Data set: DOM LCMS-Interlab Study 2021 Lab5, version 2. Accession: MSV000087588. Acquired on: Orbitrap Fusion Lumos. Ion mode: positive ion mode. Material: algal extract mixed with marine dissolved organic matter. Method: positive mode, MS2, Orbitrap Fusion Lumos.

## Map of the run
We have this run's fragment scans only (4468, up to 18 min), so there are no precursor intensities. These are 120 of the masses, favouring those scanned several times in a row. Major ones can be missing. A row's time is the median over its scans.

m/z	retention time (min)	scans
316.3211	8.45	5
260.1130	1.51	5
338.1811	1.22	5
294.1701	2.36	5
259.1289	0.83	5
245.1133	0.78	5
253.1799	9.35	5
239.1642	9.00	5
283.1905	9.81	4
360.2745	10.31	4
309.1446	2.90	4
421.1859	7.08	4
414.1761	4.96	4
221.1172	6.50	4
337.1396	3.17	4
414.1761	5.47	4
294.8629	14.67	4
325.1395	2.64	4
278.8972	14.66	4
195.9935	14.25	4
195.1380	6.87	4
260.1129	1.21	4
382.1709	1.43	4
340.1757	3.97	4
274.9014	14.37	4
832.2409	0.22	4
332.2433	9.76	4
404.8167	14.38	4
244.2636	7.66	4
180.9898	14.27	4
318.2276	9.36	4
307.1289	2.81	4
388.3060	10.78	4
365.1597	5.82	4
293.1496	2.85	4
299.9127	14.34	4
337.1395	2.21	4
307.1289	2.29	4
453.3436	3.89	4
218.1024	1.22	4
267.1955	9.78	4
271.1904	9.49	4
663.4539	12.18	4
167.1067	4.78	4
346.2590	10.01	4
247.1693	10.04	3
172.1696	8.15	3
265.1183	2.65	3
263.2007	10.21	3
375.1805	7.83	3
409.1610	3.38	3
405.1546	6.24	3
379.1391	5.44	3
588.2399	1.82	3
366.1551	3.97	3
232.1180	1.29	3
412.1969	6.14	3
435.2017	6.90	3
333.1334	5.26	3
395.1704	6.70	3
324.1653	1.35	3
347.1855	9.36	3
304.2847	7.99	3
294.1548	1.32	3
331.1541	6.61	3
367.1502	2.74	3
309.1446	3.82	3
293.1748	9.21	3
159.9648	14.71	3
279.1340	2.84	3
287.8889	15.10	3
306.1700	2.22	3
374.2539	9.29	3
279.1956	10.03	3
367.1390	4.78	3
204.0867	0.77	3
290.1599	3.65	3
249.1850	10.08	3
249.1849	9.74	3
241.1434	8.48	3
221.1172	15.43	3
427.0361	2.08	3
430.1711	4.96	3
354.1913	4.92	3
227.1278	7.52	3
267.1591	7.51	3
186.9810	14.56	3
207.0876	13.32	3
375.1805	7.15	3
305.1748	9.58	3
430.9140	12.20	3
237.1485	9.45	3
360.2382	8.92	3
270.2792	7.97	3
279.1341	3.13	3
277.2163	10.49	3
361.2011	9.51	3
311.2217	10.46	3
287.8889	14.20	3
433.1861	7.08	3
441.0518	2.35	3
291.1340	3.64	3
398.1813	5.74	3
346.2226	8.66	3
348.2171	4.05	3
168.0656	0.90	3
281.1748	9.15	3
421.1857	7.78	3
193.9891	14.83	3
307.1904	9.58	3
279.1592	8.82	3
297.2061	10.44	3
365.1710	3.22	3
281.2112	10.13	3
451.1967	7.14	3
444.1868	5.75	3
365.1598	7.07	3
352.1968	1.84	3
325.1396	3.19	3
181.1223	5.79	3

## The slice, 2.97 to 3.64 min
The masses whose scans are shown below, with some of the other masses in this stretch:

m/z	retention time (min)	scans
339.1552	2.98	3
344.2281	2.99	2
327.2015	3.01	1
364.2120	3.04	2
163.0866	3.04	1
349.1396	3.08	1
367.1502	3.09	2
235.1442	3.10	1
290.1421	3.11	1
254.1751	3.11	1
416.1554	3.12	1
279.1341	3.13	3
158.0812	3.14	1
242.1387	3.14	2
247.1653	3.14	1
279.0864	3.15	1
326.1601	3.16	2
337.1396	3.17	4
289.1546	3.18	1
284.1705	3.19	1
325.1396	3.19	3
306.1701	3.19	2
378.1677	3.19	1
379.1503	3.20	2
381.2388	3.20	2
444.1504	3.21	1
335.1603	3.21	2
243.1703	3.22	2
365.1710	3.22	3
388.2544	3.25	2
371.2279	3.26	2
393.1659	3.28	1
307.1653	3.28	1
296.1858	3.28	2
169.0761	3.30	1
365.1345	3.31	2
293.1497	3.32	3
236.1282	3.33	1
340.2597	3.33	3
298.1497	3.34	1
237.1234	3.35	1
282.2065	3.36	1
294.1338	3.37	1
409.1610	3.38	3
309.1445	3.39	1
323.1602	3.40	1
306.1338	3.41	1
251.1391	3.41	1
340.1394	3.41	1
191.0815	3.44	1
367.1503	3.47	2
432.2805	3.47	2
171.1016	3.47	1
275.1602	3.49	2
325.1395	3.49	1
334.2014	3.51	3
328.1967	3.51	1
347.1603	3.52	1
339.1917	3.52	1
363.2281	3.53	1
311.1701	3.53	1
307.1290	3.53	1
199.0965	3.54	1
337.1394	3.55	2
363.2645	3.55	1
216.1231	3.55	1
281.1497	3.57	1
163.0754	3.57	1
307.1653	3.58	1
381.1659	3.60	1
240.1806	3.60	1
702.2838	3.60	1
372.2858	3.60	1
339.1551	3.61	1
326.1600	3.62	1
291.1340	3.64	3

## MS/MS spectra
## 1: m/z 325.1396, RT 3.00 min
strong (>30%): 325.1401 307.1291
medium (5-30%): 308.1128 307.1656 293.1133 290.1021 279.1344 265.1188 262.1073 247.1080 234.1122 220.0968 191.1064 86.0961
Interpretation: The ion is C15H21N2O6+. (p = 0.99).
Assigned peaks: 86.0961 C5H12N+; 191.1064 C12H15O2+ (C3H6N2O4 lost); 220.0968 C12H14NO3+ (C3H7NO3 lost); 234.1122 C13H16NO3+ (C2H5NO3 lost); 247.1080 C13H15N2O3+ (C2H6O3 lost); 262.1073 C14H16NO4+ (CH5NO2 lost); 290.1021 C15H16NO5+ (H2O + NH3 lost); 293.1133 C14H17N2O5+ (CH4O lost); 307.1291 C15H19N2O5+ (H2O lost); 308.1128 C15H18NO6+ (NH3 lost); 325.1401 precursor

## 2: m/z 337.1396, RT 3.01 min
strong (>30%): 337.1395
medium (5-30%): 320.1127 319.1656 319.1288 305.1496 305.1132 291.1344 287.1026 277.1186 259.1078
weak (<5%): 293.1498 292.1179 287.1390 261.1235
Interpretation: The ion is C16H21N2O6+. (p = 0.99).
Assigned peaks: 259.1078 C14H15N2O3+ (C2H6O3 lost); 261.1235 C14H17N2O3+ (C2H4O3 lost); 277.1186 C14H17N2O4+ (C2H4O2 lost); 287.1026 C15H15N2O4+; 292.1179 C15H18NO5+ (CH3NO lost); 293.1498 C15H21N2O4+ (CO2 lost); 305.1132 C15H17N2O5+ (CH4O lost); 319.1288 C16H19N2O5+ (H2O lost); 320.1127 C16H18NO6+ (NH3 lost); 337.1395 precursor

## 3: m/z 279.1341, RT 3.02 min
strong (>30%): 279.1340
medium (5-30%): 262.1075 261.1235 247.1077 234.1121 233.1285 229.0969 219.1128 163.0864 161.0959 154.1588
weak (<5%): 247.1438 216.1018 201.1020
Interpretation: Tentative composition C14H19N2O4+. (p = 0.85).
Assigned peaks: 161.0959 C11H13O+ (C3H6N2O3 lost); 163.0864 C9H11N2O+ (C5H8O3 lost); 201.1020 C12H13N2O+ (C2H6O3 lost); 216.1018 C13H14NO2+ (CH5NO2 lost); 219.1128 C12H15N2O2+ (C2H4O2 lost); 229.0969 C13H13N2O2+; 233.1285 C13H17N2O2+ (CH2O2 lost); 234.1121 C13H16NO3+ (CH3NO lost); 247.1077 C13H15N2O3+ (CH4O lost); 261.1235 C14H17N2O3+ (H2O lost); 262.1075 C14H16NO4+ (NH3 lost); 279.1340 precursor

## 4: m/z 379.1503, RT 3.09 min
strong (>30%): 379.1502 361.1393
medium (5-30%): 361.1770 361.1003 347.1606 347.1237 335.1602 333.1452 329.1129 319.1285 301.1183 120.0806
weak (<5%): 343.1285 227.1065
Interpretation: The ion is C18H23N2O7+. (p = 0.98).
Assigned peaks: 120.0806 C8H10N+; 227.1065 C15H15O2+ (C3H8N2O5 lost); 301.1183 C16H17N2O4+ (C2H6O3 lost); 319.1285 C16H19N2O5+ (C2H4O2 lost); 329.1129 C17H17N2O5+; 335.1602 C17H23N2O5+ (CO2 lost); 343.1285 C18H19N2O5+ (2 H2O lost); 347.1237 C17H19N2O6+ (CH4O lost); 361.1393 C18H21N2O6+ (H2O lost); 379.1502 precursor

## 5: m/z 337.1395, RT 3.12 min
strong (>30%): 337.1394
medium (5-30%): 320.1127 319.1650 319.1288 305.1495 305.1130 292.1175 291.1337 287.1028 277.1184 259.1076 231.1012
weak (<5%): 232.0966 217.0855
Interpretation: The ion is C16H21N2O6+. (p = 0.99).
Assigned peaks: 217.0855 C13H13O3+ (C3H8N2O3 lost); 231.1012 C14H15O3+ (C2H6N2O3 lost); 232.0966 C13H14NO3+ (C3H7NO3 lost); 259.1076 C14H15N2O3+ (C2H6O3 lost); 277.1184 C14H17N2O4+ (C2H4O2 lost); 287.1028 C15H15N2O4+; 291.1337 C15H19N2O4+ (CH2O2 lost); 292.1175 C15H18NO5+ (CH3NO lost); 305.1130 C15H17N2O5+ (CH4O lost); 319.1288 C16H19N2O5+ (H2O lost); 320.1127 C16H18NO6+ (NH3 lost); 337.1394 precursor

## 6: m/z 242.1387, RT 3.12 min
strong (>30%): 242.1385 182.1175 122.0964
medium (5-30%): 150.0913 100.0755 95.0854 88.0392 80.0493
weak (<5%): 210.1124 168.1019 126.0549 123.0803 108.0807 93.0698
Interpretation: The ion is C12H20NO4+. (p = 1.00).
Assigned peaks: 80.0493 C5H6N+ (C7H14O4 lost); 88.0392 C3H6NO2+ (C9H14O2 lost); 93.0698 C7H9+ (C5H11NO4 lost); 95.0854 C7H11+ (C5H9NO4 lost); 100.0755 C5H10NO+ (C7H10O3 lost); 122.0964 C8H12N+ (C4H8O4 lost); 126.0549 C6H8NO2+ (C6H12O2 lost); 150.0913 C9H12NO+ (C3H8O3 lost); 168.1019 C9H14NO2+ (C3H6O2 lost); 182.1175 C10H16NO2+ (C2H4O2 lost); 242.1385 precursor

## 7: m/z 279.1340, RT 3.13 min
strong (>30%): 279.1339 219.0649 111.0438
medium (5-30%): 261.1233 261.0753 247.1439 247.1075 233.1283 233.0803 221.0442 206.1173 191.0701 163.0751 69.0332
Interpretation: The ion is C14H19N2O4+. (p = 0.97).
Assigned peaks: 69.0332 C4H5O+; 111.0438 C6H7O2+ (C8H12N2O2 lost); 163.0751 C10H11O2+ (C4H8N2O2 lost); 191.0701 C11H11O3+ (C3H8N2O lost); 206.1173 C12H16NO2+ (C2H3NO2 lost); 219.0649 C12H11O4+ (C2H8N2 lost); 233.0803 C13H13O4+ (CH6N2 lost); 233.1283 C13H17N2O2+ (CH2O2 lost); 247.1075 C13H15N2O3+ (CH4O lost); 261.1233 C14H17N2O3+ (H2O lost); 279.1339 precursor

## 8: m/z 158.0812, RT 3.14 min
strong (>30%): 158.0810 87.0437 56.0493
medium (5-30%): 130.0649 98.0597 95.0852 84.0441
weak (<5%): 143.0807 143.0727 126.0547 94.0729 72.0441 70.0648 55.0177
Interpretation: The ion is C7H12NO3+. (p = 0.99).
Assigned peaks: 55.0177 C3H3O+ (C4H9NO2 lost); 56.0493 C3H6N+ (C4H6O3 lost); 70.0648 C4H8N+ (C3H4O3 lost); 72.0441 C3H6NO+ (C4H6O2 lost); 84.0441 C4H6NO+ (C3H6O2 lost); 87.0437 C4H7O2+ (C3H5NO lost); 98.0597 C5H8NO+ (C2H4O2 lost); 126.0547 C6H8NO2+ (CH4O lost); 158.0810 precursor

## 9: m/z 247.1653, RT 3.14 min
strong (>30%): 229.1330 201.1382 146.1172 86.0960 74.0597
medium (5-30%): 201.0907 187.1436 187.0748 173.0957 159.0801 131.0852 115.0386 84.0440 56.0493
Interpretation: C11H23N2O4+; most likely C11H22N2O4 as [M+H]+. No structure assigned. (p = 0.93).
Assigned peaks: 56.0493 C3H6N+ (C8H17NO4 lost); 74.0597 C3H8NO+ (C8H15NO3 lost); 84.0440 C4H6NO+ (C7H17NO3 lost); 86.0960 C5H12N+ (C6H11NO4 lost); 115.0386 C5H7O3+ (C6H16N2O lost); 131.0852 C10H11+; 146.1172 C7H16NO2+ (C4H7NO2 lost); 187.1436 C9H19N2O2+ (C2H4O2 lost)
Ranked candidates for C11H22N2O4 [M+H]+: COC(=O)C(CC(C)C)NC(=O)C(N)C(C)O (in silico), p=0.10; CCC(C)C(NC(=O)C(N)C(C)O)C(=O)OC (in silico), p=0.03; other, p=0.87

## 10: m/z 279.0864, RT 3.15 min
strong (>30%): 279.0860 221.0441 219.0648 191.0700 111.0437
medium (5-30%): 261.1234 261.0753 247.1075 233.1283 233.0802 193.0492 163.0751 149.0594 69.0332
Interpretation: The ion is C14H15O6+. (p = 0.99).
Assigned peaks: 69.0332 C4H5O+; 111.0437 C6H7O2+ (C8H8O4 lost); 149.0594 C9H9O2+ (C5H6O4 lost); 163.0751 C10H11O2+ (C4H4O4 lost); 191.0700 C11H11O3+ (C3H4O3 lost); 193.0492 C10H9O4+ (C4H6O2 lost); 219.0648 C12H11O4+ (C2H4O2 lost); 221.0441 C11H9O5+ (C3H6O lost); 233.0802 C13H13O4+ (CH2O2 lost); 261.0753 C14H13O5+ (H2O lost); 279.0860 precursor

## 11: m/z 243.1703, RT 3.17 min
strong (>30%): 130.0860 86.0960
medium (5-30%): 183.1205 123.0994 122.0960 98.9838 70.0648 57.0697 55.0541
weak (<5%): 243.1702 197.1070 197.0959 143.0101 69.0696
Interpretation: C12H23N2O3+; most likely C12H22N2O3 as [M+H]+. No structure assigned. (p = 0.95).
Assigned peaks: 55.0541 C4H7+ (C8H16N2O3 lost); 57.0697 C4H9+ (C8H14N2O3 lost); 69.0696 C5H9+ (C7H14N2O3 lost); 70.0648 C4H8N+ (C8H15NO3 lost); 86.0960 C5H12N+ (C7H11NO3 lost); 122.0960 C8H12N+ (C4H11NO3 lost); 130.0860 C6H12NO2+ (C6H11NO lost); 243.1702 precursor
Ranked candidates for C12H22N2O3 [M+H]+: CCC(C)C(N)C(=O)N1CCCC1C(=O)OC (in silico), p=0.13; other, p=0.87

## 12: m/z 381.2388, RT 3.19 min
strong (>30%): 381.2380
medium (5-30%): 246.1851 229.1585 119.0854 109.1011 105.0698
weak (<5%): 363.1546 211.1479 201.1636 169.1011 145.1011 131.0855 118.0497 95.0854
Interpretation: Tentative composition C20H33N2O5+. Another ion of the same compound would help confirm this. (p = 0.76).
Assigned peaks: 95.0854 C7H11+; 105.0698 C8H9+; 109.1011 C8H13+; 118.0497 C4H8NO3+; 119.0854 C9H11+; 131.0855 C10H11+; 145.1011 C11H13+; 169.1011 C13H13+; 201.1636 C15H21+ (C5H12N2O5 lost); 229.1585 C16H21O+ (C4H12N2O4 lost); 246.1851 C16H24NO+ (C4H9NO4 lost); 381.2380 precursor

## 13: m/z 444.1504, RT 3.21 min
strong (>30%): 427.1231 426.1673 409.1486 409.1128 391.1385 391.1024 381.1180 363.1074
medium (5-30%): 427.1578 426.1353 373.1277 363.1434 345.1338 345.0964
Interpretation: C19H26NO11+; most likely C19H22O11 as [M+NH4]+. No structure assigned. (p = 0.98).
Assigned peaks: 345.0964 C18H17O7+; 363.1074 C18H19O8+; 381.1180 C18H21O9+ (CH5NO2 lost); 391.1024 C19H19O9+ (2 H2O + NH3 lost); 409.1128 C19H21O10+ (H2O + NH3 lost); 427.1231 C19H23O11+ (NH3 lost)
Ranked candidates for C19H22O11 [M+NH4]+: CC(C)(C)C1CC2OC(=O)C34OC5OC(=O)C(O)C51C23C(O)C1OC(=O)C(O)C14O, p=0.10; other, p=0.90

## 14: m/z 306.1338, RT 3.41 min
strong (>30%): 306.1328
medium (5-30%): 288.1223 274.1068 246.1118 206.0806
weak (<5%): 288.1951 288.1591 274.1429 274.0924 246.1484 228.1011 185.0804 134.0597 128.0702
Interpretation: The ion is C16H20NO5+. (p = 1.00).
Assigned peaks: 128.0702 C6H10NO2+ (C10H10O3 lost); 134.0597 C8H8NO+ (C8H12O4 lost); 185.0804 C9H13O4+ (C7H7NO lost); 206.0806 C11H12NO3+ (C5H8O2 lost); 228.1011 C14H14NO2+ (C2H6O3 lost); 246.1118 C14H16NO3+ (C2H4O2 lost); 274.1068 C15H16NO4+ (CH4O lost); 288.1223 C16H18NO4+ (H2O lost); 306.1328 precursor

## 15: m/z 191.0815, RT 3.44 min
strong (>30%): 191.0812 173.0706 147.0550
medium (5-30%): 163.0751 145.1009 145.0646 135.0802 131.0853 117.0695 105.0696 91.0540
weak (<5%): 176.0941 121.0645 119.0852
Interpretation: The ion is C10H11N2O2+. (p = 1.00).
Assigned peaks: 91.0540 C7H7+ (C3H4N2O2 lost); 105.0696 C8H9+ (C2H2N2O2 lost); 117.0695 C9H9+ (CH2N2O2 lost); 119.0852 C9H11+ (CN2O2 lost); 121.0645 C8H9O+ (C2H2N2O lost); 135.0802 C9H11O+ (CN2O lost); 147.0550 C8H7N2O+ (C2H4O lost); 173.0706 C10H9N2O+ (H2O lost); 191.0812 precursor

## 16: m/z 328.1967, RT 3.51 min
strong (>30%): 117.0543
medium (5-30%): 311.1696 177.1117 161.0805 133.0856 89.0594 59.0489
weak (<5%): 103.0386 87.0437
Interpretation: Likely COC(=O)COCCOCCOCCOCCOCCO (C13H26O8, [M+NH4]+). (p = 0.73).
Assigned peaks: 59.0489 C3H7O+; 89.0594 C4H9O2+ (*CCOCCO); 117.0543 C5H9O3+; 133.0856 C6H13O3+ (*CCOCCOCCO); 161.0805 C7H13O4+; 177.1117 C8H17O4+ (*CCOCCOCCOCCO); 311.1696 C13H27O8+ (NH3 lost)
Ranked candidates for C13H26O8 [M+NH4]+: COC(=O)COCCOCCOCCOCCOCCO, p=0.73; other, p=0.27

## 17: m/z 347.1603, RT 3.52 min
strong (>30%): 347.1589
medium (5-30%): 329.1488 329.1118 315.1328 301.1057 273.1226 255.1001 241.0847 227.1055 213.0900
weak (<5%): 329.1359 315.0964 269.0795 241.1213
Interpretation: Tentative composition C18H23N2O5+. This spectrum alone may not be enough to confirm it. (p = 0.72).
Assigned peaks: 213.0900 C14H13O2+ (C4H10N2O3 lost); 227.1055 C15H15O2+ (C3H8N2O3 lost); 241.0847 C15H13O3+ (C3H10N2O2 lost); 241.1213 C16H17O2+ (C2H6N2O3 lost); 255.1001 C16H15O3+ (C2H8N2O2 lost); 269.0795 C16H13O4+; 273.1226 C15H17N2O3+ (C3H6O2 lost); 301.1057 C17H17O5+ (CH6N2 lost); 315.1328 C17H19N2O4+ (CH4O lost); 329.1488 C18H21N2O4+ (H2O lost); 347.1589 precursor

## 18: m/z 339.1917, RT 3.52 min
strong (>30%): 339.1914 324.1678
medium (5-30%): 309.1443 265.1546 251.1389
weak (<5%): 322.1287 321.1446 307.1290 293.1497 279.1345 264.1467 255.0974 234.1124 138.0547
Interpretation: Tentative composition C17H27N2O5+. (p = 0.79).
Assigned peaks: 138.0547 C7H8NO2+; 234.1124 C13H16NO3+ (C4H11NO2 lost); 251.1389 C13H19N2O3+ (C4H8O2 lost); 265.1546 C14H21N2O3+ (C3H6O2 lost); 293.1497 C15H21N2O4+ (C2H6O lost); 309.1443 C15H21N2O5+ (C2H6 lost); 324.1678 C16H24N2O5+•; 339.1914 precursor

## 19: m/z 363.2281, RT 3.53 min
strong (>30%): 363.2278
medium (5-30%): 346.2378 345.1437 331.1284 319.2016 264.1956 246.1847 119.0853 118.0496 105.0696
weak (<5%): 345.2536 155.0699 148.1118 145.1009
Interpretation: Fragments with one fitting formula: 155.0699 C8H11O3+, 148.1118 C10H14N+, 145.1009 C11H13+, 119.0853 C9H11+, 118.0496 C4H8NO3+, 105.0696 C8H9+.

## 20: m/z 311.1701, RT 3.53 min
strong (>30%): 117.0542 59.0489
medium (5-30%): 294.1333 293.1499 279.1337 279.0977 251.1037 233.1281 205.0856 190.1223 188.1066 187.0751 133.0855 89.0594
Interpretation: Appears at about the same time as scan 16, and together they fit one molecule, C13H26O8, as [M+NH4]+ there and [M+H]+ here. From this scan alone: Candidate ion formulas, none certain: C13H27O8+ 0.22. Fragments with one fitting formula: 133.0855 C6H13O3+, 117.0542 C5H9O3+, 89.0594 C4H9O2+, 59.0489 C3H7O+. Often a marker: 89.0594 (polyethylene glycol unit); isomers are possible.

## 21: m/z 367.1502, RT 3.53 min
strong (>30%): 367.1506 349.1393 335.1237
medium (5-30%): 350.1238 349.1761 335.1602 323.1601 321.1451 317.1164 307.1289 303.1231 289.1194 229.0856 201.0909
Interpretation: C17H23N2O7+; most likely C17H22N2O7 as [M+H]+. No structure assigned. This scan alone may not settle the call. (p = 0.74).
Assigned peaks: 201.0909 C13H13O2+ (C4H10N2O5 lost); 229.0856 C14H13O3+ (C3H10N2O4 lost); 307.1289 C15H19N2O5+ (C2H4O2 lost); 323.1601 C16H23N2O5+ (CO2 lost); 335.1237 C16H19N2O6+ (CH4O lost); 349.1393 C17H21N2O6+ (H2O lost); 367.1506 precursor

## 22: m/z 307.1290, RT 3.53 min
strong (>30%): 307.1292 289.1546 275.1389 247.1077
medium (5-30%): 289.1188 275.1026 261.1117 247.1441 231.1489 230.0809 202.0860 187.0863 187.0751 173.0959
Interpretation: The ion is C15H19N2O5+. (p = 0.99).
Assigned peaks: 173.0959 C12H13O+ (C3H6N2O4 lost); 187.0751 C12H11O2+ (C3H8N2O3 lost); 187.0863 C11H11N2O+ (C4H8O4 lost); 202.0860 C12H12NO2+ (C3H7NO3 lost); 230.0809 C13H12NO3+ (C2H7NO2 lost); 247.1077 C13H15N2O3+ (C2H4O2 lost); 275.1026 C14H15N2O4+ (CH4O lost); 307.1292 precursor

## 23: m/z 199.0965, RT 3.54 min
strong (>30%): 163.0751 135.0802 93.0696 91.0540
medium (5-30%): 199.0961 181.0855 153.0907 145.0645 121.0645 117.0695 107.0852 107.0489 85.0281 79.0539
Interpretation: The ion is C10H15O4+. (p = 1.00).
Assigned peaks: 79.0539 C6H7+ (C4H8O4 lost); 85.0281 C4H5O2+ (C6H10O2 lost); 91.0540 C7H7+ (C3H8O4 lost); 93.0696 C7H9+ (C3H6O4 lost); 107.0489 C7H7O+ (C3H8O3 lost); 107.0852 C8H11+ (C2H4O4 lost); 117.0695 C9H9+; 121.0645 C8H9O+ (C2H6O3 lost); 135.0802 C9H11O+ (CH2O2 + H2O lost); 145.0645 C10H9O+ (3 H2O lost); 153.0907 C9H13O2+ (CH2O2 lost); 163.0751 C10H11O2+ (2 H2O lost); 181.0855 C10H13O3+ (H2O lost); 199.0961 precursor

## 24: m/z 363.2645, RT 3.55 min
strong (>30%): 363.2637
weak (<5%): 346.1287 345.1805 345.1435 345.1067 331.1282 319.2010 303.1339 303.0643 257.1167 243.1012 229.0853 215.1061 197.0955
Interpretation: Tentative composition C21H35N2O3+. This scan alone may not settle the call.

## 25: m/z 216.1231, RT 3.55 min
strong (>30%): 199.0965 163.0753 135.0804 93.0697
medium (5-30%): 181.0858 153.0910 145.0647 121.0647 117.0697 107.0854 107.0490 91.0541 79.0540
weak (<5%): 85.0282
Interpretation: The ion is C10H18NO4+. (p = 1.00).
Assigned peaks: 79.0540 C6H7+ (C4H11NO4 lost); 91.0541 C7H7+; 93.0697 C7H9+ (C3H9NO4 lost); 107.0490 C7H7O+; 107.0854 C8H11+ (C2H7NO4 lost); 117.0697 C9H9+; 121.0647 C8H9O+; 135.0804 C9H11O+; 145.0647 C10H9O+; 153.0910 C9H13O2+ (CH5NO2 lost); 163.0753 C10H11O2+ (2 H2O + NH3 lost); 181.0858 C10H13O3+ (H2O + NH3 lost); 199.0965 C10H15O4+ (NH3 lost)

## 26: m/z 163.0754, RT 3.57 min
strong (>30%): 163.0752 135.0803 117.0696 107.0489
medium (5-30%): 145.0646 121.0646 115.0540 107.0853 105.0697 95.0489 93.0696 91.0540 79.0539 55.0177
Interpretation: The ion is C10H11O2+. (p = 1.00).
Assigned peaks: 55.0177 C3H3O+ (C7H8O lost); 79.0539 C6H7+ (C4H4O2 lost); 91.0540 C7H7+ (C3H4O2 lost); 93.0696 C7H9+ (C3H2O2 lost); 95.0489 C6H7O+ (C4H4O lost); 105.0697 C8H9+ (C2H2O2 lost); 107.0489 C7H7O+ (C3H4O lost); 107.0853 C8H11+ (C2O2 lost); 115.0540 C9H7+ (CH4O2 lost); 117.0696 C9H9+ (CH2O2 lost); 121.0646 C8H9O+ (C2H2O lost); 135.0803 C9H11O+ (CO lost); 145.0646 C10H9O+ (H2O lost); 163.0752 precursor

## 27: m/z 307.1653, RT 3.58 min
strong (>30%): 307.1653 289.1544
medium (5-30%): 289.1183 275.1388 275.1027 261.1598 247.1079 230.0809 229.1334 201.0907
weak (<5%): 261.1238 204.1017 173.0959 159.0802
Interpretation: C16H23N2O4+; most likely C16H22N2O4 as [M+H]+. No structure assigned. (p = 0.73).
Assigned peaks: 159.0802 C11H11O+ (C5H12N2O3 lost); 173.0959 C12H13O+ (C4H10N2O3 lost); 201.0907 C13H13O2+ (C3H10N2O2 lost); 204.1017 C12H14NO2+ (C4H9NO2 lost); 229.1334 C14H17N2O+ (C2H6O3 lost); 230.0809 C13H12NO3+; 247.1079 C13H15N2O3+ (C3H8O lost); 261.1598 C15H21N2O2+ (CH2O2 lost); 275.1388 C15H19N2O3+ (CH4O lost); 289.1544 C16H21N2O3+ (H2O lost); 307.1653 precursor

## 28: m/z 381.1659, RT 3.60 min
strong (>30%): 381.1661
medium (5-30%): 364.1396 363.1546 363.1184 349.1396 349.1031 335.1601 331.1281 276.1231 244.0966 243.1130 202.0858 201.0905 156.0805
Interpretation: C18H25N2O7+; most likely C18H24N2O7 as [M+H]+. No structure assigned. (p = 0.82).
Assigned peaks: 156.0805 C11H10N+; 201.0905 C13H13O2+ (C5H12N2O5 lost); 202.0858 C12H12NO2+ (C6H13NO5 lost); 243.1130 C14H15N2O2+ (C4H10O5 lost); 244.0966 C14H14NO3+ (C4H11NO4 lost); 276.1231 C15H18NO4+ (C3H7NO3 lost); 331.1281 C17H19N2O5+; 335.1601 C17H23N2O5+ (CH2O2 lost); 349.1396 C17H21N2O6+ (CH4O lost); 363.1546 C18H23N2O6+ (H2O lost); 381.1661 precursor

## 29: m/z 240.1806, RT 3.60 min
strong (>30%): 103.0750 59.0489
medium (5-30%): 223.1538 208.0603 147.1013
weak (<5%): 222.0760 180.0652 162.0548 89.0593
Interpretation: [M+NH4]+ of C10H22O5: Tetraglyme, COCCOCCOCCOCCOC. (p = 0.91). Likely class: Organooxygen compounds.
Assigned peaks: 59.0489 C3H7O+; 103.0750 C5H11O2+ (*CCOCCOC); 147.1013 C7H15O3+ (*CCOCCOCCOC); 223.1538 C10H23O5+ (NH3 lost)
Ranked candidates for C10H22O5 [M+NH4]+: Tetraglyme, COCCOCCOCCOCCOC, p=0.91; other, p=0.09

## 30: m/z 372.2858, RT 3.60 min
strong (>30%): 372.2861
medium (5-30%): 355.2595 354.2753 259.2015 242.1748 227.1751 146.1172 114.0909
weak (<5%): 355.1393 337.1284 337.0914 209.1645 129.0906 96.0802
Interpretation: C19H38N3O4+; most likely C19H37N3O4 as [M+H]+. No structure assigned. (p = 0.99).
Assigned peaks: 96.0802 C6H10N+; 114.0909 C6H12NO+; 129.0906 C7H13O2+; 146.1172 C7H16NO2+; 209.1645 C12H21N2O+ (C7H17NO3 lost); 227.1751 C12H23N2O2+ (C7H15NO2 lost); 242.1748 C13H24NO3+ (C6H14N2O lost); 259.2015 C13H27N2O3+ (C6H11NO lost); 354.2753 C19H36N3O3+ (H2O lost); 372.2861 precursor
Ranked candidates for C19H37N3O4 [M+H]+: COC(=O)CCCCCNC(=O)CCCCCNC(=O)CCCCCN (in silico), p=0.17; other, p=0.83

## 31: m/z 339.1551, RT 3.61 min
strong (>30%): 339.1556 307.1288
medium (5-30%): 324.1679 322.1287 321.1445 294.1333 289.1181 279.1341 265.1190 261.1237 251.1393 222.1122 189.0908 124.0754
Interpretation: The ion is C16H23N2O6+. (p = 0.99).
Assigned peaks: 124.0754 C7H10NO+; 189.0908 C12H13O2+ (C4H10N2O4 lost); 222.1122 C12H16NO3+ (C4H7NO3 lost); 251.1393 C13H19N2O3+ (C3H4O3 lost); 261.1237 C14H17N2O3+ (C2H6O3 lost); 279.1341 C14H19N2O4+ (C2H4O2 lost); 289.1181 C15H17N2O4+; 294.1333 C15H20NO5+ (CH3NO lost); 307.1288 C15H19N2O5+ (CH4O lost); 321.1445 C16H21N2O5+ (H2O lost); 322.1287 C16H20NO6+ (NH3 lost); 339.1556 precursor

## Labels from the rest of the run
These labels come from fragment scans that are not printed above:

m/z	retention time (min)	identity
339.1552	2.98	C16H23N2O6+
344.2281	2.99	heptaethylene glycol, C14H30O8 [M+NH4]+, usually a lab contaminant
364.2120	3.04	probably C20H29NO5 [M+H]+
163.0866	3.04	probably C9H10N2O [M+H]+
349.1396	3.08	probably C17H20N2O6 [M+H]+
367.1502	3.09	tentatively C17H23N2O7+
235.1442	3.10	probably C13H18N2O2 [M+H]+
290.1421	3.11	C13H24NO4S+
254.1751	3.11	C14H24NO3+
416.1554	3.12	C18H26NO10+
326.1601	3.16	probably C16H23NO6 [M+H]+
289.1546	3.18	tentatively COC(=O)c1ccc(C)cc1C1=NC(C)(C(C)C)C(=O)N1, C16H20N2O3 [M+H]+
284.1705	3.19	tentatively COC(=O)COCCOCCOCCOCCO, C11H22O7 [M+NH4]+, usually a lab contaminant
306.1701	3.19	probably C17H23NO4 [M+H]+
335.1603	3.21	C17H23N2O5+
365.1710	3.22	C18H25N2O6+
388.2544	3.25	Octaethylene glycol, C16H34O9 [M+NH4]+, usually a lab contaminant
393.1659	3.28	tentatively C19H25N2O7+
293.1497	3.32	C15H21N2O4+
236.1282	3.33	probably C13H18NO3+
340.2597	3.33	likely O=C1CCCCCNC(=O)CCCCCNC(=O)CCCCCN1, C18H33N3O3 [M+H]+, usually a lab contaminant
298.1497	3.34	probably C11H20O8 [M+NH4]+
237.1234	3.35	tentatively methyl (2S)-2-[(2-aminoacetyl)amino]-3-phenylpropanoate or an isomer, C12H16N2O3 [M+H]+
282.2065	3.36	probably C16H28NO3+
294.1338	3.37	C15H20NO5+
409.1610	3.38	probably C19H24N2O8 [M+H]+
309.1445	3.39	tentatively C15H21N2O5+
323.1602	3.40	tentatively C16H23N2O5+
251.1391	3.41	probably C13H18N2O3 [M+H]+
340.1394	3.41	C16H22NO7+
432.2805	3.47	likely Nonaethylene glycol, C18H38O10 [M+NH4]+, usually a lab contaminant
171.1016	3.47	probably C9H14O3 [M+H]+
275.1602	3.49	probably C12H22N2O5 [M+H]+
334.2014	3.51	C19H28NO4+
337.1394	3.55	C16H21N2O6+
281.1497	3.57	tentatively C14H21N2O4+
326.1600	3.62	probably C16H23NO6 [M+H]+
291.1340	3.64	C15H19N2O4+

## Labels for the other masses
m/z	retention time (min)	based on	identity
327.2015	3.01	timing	probably [M+H]+ of the molecule that gives 344.2281 (heptaethylene glycol), usually a lab contaminant
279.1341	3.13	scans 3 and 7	tentatively C14H19N2O4+
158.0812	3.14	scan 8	C7H12NO3+
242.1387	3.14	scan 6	C12H20NO4+
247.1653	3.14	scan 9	probably C11H22N2O4 [M+H]+
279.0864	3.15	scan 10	C14H15O6+
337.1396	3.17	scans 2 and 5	C16H21N2O6+
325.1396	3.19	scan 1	C15H21N2O6+
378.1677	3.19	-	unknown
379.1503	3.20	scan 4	C18H23N2O7+
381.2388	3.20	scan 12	tentatively C20H33N2O5+
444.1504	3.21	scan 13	probably C19H22O11 [M+NH4]+
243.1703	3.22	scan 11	probably C12H22N2O3 [M+H]+
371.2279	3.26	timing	probably [M+H]+ of the molecule that gives 388.2544 (Octaethylene glycol), usually a lab contaminant
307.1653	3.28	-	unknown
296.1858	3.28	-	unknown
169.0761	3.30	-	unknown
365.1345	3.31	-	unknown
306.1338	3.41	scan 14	C16H20NO5+
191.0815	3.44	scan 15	C10H11N2O2+
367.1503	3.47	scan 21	probably C17H22N2O7 [M+H]+
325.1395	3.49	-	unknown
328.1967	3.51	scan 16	likely COC(=O)COCCOCCOCCOCCOCCO, C13H26O8 [M+NH4]+, usually a lab contaminant
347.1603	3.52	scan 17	tentatively C18H23N2O5+
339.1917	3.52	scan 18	tentatively C17H27N2O5+
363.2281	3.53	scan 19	unknown
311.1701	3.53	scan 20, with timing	probably [M+H]+ of the molecule that gives 328.1967 (likely COC(=O)COCCOCCOCCOCCOCCO), usually a lab contaminant
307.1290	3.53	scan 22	C15H19N2O5+
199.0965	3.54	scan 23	C10H15O4+
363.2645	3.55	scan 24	tentatively C21H35N2O3+
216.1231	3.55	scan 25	C10H18NO4+
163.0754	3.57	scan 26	C10H11O2+
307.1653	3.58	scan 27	probably C16H22N2O4 [M+H]+
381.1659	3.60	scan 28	probably C18H24N2O7 [M+H]+
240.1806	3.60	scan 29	Tetraglyme, C10H22O5 [M+NH4]+, usually a lab contaminant
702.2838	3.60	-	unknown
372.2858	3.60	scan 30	probably C19H37N3O4 [M+H]+
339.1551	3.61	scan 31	C16H23N2O6+

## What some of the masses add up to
- At 2.99 min, 2 masses probably come from one molecule, heptaethylene glycol (C14H30O8), usually a lab contaminant: 344.2281 [M+NH4]+ and 327.2015 [M+H]+.
- At 3.25 min, 2 masses probably come from one molecule, Octaethylene glycol (C16H34O9), usually a lab contaminant: 388.2544 [M+NH4]+ and 371.2279 [M+H]+.
- At 3.51 min, 2 masses probably come from one molecule, likely COC(=O)COCCOCCOCCOCCOCCO (C13H26O8), usually a lab contaminant: 328.1967 [M+NH4]+ and 311.1701 [M+H]+.